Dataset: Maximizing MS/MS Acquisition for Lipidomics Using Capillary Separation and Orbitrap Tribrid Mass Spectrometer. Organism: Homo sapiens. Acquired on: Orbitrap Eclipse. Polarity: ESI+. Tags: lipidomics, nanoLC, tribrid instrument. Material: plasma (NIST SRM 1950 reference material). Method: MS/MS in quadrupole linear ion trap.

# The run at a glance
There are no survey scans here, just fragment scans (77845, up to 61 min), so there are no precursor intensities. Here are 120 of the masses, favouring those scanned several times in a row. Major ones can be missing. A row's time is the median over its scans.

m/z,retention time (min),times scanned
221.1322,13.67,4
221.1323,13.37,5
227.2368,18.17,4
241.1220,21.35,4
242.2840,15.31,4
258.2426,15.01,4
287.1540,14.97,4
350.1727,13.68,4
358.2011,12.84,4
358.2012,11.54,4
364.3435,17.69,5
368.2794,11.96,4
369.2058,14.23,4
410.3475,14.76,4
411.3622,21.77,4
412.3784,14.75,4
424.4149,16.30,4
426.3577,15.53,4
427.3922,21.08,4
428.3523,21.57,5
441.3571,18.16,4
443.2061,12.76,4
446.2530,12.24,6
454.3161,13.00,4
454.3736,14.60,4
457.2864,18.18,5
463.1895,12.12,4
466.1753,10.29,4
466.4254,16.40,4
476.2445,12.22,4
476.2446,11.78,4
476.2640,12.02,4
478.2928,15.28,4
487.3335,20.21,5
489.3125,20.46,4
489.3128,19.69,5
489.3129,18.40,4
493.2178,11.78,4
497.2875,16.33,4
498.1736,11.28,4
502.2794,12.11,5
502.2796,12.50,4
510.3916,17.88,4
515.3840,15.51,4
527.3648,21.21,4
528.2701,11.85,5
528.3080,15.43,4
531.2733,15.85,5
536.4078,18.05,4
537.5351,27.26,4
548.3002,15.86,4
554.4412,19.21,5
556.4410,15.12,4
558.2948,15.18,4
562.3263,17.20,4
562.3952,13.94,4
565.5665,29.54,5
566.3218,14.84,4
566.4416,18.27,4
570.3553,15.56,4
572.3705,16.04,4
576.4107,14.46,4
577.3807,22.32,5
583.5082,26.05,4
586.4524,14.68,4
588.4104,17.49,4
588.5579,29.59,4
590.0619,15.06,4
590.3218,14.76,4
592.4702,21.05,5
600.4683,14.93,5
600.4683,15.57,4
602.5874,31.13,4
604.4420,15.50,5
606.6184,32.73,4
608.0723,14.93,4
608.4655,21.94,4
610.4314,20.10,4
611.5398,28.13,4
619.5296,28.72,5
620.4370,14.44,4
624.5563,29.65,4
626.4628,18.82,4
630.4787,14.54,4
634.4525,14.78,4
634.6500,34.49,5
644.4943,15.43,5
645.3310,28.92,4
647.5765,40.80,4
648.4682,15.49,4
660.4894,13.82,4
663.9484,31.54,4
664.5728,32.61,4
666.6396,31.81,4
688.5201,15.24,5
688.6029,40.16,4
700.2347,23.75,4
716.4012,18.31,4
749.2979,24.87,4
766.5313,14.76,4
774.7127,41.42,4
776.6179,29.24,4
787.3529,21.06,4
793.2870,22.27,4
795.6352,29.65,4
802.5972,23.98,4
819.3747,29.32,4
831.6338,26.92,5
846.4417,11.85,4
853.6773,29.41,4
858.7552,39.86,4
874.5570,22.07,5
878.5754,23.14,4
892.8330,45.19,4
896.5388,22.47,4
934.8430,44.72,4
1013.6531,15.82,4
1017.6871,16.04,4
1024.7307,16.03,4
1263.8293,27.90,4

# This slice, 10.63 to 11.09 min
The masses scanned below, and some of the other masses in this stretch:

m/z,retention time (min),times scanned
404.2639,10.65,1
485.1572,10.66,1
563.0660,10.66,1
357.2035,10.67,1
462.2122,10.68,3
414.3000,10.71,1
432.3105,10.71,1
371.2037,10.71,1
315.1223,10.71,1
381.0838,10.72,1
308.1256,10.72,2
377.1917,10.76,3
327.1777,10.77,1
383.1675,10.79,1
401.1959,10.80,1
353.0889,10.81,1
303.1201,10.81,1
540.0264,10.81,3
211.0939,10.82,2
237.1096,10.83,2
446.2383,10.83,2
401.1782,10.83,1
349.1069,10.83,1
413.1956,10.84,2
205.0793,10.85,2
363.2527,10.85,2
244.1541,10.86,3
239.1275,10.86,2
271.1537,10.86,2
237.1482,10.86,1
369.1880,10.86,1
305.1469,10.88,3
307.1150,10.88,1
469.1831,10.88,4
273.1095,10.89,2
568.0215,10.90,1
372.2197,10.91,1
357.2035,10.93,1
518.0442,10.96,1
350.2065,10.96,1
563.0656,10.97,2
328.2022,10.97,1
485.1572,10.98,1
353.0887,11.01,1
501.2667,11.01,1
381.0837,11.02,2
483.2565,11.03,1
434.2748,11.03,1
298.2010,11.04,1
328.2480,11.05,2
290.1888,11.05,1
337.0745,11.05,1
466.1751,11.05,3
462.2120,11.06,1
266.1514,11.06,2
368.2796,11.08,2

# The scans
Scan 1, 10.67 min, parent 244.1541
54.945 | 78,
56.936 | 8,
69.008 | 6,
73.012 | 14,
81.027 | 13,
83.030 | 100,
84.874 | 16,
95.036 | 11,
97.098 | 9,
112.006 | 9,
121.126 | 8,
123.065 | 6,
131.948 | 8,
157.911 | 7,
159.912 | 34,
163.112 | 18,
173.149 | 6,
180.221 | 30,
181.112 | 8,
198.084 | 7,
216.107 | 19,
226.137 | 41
Best ion formula, uncertain: C12H22NO4+. This scan alone may not settle the call. Much of the strong signal is not assigned to this ion.

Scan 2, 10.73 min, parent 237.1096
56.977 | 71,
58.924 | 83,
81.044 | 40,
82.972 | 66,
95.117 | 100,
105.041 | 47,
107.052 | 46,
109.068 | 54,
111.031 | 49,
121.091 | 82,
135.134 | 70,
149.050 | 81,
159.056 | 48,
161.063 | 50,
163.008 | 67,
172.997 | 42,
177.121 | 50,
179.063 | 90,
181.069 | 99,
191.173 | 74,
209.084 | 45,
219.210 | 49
Unassigned.

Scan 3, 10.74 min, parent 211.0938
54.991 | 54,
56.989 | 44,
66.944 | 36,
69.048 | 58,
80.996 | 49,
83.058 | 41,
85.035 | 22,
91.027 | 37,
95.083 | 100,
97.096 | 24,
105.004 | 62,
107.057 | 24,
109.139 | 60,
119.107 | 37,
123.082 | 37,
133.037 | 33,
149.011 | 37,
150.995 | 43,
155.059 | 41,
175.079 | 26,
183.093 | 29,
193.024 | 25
Unassigned.

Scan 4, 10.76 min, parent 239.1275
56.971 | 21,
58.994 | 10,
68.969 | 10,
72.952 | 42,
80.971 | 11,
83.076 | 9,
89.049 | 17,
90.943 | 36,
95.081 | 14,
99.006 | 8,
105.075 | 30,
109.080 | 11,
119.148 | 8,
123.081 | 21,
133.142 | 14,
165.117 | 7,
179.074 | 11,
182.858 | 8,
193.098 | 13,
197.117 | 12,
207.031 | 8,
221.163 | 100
Mass differences fit C2H2O to 197.117.

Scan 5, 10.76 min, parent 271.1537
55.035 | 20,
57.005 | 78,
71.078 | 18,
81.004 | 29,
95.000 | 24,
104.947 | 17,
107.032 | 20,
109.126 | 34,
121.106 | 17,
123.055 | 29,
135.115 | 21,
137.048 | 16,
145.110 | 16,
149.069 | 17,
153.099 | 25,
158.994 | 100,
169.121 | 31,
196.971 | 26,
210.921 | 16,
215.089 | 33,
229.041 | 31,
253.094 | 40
Unknown.

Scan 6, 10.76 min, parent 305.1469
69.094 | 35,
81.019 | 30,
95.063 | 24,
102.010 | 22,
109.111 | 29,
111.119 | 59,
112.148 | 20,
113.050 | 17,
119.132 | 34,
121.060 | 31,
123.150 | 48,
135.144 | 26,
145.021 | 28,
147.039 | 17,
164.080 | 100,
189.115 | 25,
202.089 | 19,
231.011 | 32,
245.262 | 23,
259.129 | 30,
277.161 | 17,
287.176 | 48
Best ion formula, uncertain: C14H22N2NaO4+. Another ion of the same compound would help confirm this.

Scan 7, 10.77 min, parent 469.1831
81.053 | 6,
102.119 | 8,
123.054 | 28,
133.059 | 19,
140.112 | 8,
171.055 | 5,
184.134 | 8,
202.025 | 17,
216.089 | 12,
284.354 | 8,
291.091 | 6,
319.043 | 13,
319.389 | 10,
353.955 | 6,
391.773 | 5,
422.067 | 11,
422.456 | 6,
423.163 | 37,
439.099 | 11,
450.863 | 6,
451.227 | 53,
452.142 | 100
Best ion formula, uncertain: C24H30NaO8+. This scan alone may not settle the call.

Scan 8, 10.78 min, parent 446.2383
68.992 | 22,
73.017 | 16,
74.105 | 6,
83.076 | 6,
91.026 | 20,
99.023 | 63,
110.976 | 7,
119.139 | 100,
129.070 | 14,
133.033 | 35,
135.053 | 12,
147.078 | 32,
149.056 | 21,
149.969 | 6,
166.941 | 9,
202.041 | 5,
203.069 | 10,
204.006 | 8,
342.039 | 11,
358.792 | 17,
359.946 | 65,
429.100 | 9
Best ion formula, uncertain: C21H36NO9+. This scan alone may not settle the call. Much of the strong signal is not assigned to this ion.

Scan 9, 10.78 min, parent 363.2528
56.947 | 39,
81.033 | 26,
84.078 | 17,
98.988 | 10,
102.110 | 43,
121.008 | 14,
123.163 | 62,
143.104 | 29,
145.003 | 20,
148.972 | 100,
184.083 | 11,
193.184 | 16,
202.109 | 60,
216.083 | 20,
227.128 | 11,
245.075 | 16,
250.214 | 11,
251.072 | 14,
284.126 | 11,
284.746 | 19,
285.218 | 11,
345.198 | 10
Best ion formula, uncertain: C22H35O4+. Much of the strong signal is not assigned to this ion.

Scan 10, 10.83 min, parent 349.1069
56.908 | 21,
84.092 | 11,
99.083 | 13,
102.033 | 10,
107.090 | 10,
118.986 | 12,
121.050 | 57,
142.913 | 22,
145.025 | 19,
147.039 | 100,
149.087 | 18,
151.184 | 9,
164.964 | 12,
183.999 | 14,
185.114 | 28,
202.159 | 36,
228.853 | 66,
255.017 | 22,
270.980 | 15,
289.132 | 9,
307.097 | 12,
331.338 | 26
Best ion formula, uncertain: C21H17O5+.

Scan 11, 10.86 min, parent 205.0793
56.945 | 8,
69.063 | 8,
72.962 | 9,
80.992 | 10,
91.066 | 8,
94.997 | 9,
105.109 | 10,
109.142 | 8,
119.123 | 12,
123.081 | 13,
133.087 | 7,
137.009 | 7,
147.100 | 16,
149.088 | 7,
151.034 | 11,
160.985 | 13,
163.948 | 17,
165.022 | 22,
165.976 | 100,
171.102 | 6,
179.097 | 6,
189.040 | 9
Best ion formula, uncertain: C11H13N2S+. This scan alone may not settle the call. Much of the strong signal is not assigned to this ion.

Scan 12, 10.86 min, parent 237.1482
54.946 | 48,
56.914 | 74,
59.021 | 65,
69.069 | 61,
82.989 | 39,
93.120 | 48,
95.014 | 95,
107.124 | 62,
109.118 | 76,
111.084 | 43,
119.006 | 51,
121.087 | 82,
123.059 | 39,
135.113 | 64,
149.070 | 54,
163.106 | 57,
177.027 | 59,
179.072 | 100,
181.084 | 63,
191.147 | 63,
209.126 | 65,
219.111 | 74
Best ion formula, uncertain: C14H21O3+. This scan alone may not settle the call. Much of the strong signal is not assigned to this ion.

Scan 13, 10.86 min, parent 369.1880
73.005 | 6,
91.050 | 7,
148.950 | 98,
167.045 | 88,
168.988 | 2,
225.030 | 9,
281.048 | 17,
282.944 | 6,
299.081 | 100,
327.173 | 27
Reads as siloxane background ion. This scan alone may not settle the call.

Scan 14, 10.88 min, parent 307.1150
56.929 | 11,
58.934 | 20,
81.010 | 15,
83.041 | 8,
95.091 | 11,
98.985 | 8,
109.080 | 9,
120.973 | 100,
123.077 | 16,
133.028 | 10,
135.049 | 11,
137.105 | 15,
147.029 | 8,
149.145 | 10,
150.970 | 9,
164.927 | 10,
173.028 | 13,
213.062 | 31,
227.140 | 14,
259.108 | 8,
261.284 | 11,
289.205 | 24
Best ion formula, uncertain: C14H20NaO6+. Another ion of the same compound would help confirm this. Much of the strong signal is not assigned to this ion.

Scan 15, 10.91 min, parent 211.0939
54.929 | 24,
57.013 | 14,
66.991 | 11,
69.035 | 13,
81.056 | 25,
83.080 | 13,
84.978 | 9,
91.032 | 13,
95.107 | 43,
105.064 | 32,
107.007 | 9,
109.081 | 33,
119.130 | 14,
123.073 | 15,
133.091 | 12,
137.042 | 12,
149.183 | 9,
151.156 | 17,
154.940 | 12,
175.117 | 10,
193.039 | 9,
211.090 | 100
Mass differences fit HCl to 175.117.

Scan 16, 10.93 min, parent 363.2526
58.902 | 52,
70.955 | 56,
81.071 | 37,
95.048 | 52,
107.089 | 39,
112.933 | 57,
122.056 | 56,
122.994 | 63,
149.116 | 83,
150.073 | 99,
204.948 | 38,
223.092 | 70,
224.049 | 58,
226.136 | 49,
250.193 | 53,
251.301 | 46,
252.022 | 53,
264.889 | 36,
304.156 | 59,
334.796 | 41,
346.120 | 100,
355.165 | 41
Best ion formula, uncertain: C22H35O4+. Much of the strong signal is not assigned to this ion.

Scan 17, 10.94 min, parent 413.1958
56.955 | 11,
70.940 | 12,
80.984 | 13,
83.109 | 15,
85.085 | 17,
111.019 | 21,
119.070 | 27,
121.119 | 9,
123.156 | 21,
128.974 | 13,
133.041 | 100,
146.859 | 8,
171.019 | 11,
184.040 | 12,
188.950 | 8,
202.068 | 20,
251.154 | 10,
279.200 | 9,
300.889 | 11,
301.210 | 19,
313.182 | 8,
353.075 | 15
No annotation.

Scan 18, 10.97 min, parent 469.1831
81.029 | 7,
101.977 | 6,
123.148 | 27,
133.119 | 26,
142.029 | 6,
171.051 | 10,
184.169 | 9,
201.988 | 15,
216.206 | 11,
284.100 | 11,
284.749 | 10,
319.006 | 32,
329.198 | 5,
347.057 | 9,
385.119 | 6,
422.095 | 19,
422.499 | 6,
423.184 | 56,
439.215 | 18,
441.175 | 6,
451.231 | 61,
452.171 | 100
Best ion formula, uncertain: C24H30NaO8+.

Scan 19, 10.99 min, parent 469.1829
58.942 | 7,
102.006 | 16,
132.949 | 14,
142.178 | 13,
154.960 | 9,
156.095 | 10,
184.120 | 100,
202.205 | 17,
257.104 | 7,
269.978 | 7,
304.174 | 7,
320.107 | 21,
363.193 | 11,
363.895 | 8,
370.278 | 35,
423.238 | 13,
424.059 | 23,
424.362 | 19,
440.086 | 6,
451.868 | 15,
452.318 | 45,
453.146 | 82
Best ion formula, uncertain: C24H30NaO8+. This scan alone may not settle the call. Much of the strong signal is not assigned to this ion.

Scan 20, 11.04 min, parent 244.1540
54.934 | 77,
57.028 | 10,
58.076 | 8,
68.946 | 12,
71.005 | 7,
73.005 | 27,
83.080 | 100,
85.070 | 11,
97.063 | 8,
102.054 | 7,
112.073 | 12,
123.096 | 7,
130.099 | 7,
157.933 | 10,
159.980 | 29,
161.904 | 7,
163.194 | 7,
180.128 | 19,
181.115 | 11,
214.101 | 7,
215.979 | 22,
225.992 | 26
Best ion formula, uncertain: C12H22NO4+. This scan alone may not settle the call. Much of the strong signal is not assigned to this ion.

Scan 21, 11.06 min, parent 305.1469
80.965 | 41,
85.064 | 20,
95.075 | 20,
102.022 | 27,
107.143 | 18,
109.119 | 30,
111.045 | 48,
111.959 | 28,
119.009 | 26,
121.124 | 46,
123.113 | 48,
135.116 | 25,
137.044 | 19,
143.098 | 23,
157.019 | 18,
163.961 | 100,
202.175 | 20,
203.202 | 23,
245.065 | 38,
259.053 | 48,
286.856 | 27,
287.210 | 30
Best ion formula, uncertain: C14H22N2NaO4+. Another ion of the same compound would help confirm this.

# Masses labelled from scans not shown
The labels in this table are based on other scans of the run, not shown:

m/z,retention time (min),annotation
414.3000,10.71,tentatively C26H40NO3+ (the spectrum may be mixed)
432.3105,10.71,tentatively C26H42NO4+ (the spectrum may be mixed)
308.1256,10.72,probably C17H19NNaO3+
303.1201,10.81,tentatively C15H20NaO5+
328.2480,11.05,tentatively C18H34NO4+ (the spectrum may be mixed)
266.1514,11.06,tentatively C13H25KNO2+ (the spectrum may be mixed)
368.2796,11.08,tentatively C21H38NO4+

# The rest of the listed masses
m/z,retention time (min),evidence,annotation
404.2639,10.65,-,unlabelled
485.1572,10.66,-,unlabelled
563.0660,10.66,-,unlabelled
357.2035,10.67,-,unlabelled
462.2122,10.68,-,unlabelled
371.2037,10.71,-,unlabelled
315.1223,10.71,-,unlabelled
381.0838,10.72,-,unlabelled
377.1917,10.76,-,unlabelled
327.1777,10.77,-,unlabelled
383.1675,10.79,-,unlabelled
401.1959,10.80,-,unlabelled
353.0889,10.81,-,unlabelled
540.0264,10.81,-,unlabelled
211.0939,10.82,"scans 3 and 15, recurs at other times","unlabelled (perhaps background, or a peak's tail)"
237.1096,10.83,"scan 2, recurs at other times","unlabelled (perhaps background, or a peak's tail)"
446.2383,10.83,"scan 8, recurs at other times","tentatively C21H36NO9+ (the spectrum may be mixed) (perhaps background, or a peak's tail)"
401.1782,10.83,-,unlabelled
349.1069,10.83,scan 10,tentatively C21H17O5+
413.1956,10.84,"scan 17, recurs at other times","unlabelled (perhaps background, or a peak's tail)"
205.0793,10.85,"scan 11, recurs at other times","tentatively C11H13N2S+ (the spectrum may be mixed) (perhaps background, or a peak's tail)"
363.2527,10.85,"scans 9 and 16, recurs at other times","tentatively C22H35O4+ (the spectrum may be mixed) (perhaps background, or a peak's tail)"
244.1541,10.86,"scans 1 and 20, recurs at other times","tentatively C12H22NO4+ (the spectrum may be mixed) (perhaps background, or a peak's tail)"
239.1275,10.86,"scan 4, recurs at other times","unlabelled (perhaps background, or a peak's tail)"
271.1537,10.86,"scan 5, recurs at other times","unlabelled (perhaps background, or a peak's tail)"
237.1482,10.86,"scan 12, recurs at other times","tentatively C14H21O3+ (the spectrum may be mixed) (perhaps background, or a peak's tail)"
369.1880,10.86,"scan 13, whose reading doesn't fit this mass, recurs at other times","unlabelled (perhaps background, or a peak's tail)"
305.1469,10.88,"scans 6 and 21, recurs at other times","tentatively C14H22N2NaO4+ (perhaps background, or a peak's tail)"
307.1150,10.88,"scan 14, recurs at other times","tentatively C14H20NaO6+ (the spectrum may be mixed) (perhaps background, or a peak's tail)"
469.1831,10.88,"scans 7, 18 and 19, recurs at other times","tentatively C24H30NaO8+ (perhaps background, or a peak's tail)"
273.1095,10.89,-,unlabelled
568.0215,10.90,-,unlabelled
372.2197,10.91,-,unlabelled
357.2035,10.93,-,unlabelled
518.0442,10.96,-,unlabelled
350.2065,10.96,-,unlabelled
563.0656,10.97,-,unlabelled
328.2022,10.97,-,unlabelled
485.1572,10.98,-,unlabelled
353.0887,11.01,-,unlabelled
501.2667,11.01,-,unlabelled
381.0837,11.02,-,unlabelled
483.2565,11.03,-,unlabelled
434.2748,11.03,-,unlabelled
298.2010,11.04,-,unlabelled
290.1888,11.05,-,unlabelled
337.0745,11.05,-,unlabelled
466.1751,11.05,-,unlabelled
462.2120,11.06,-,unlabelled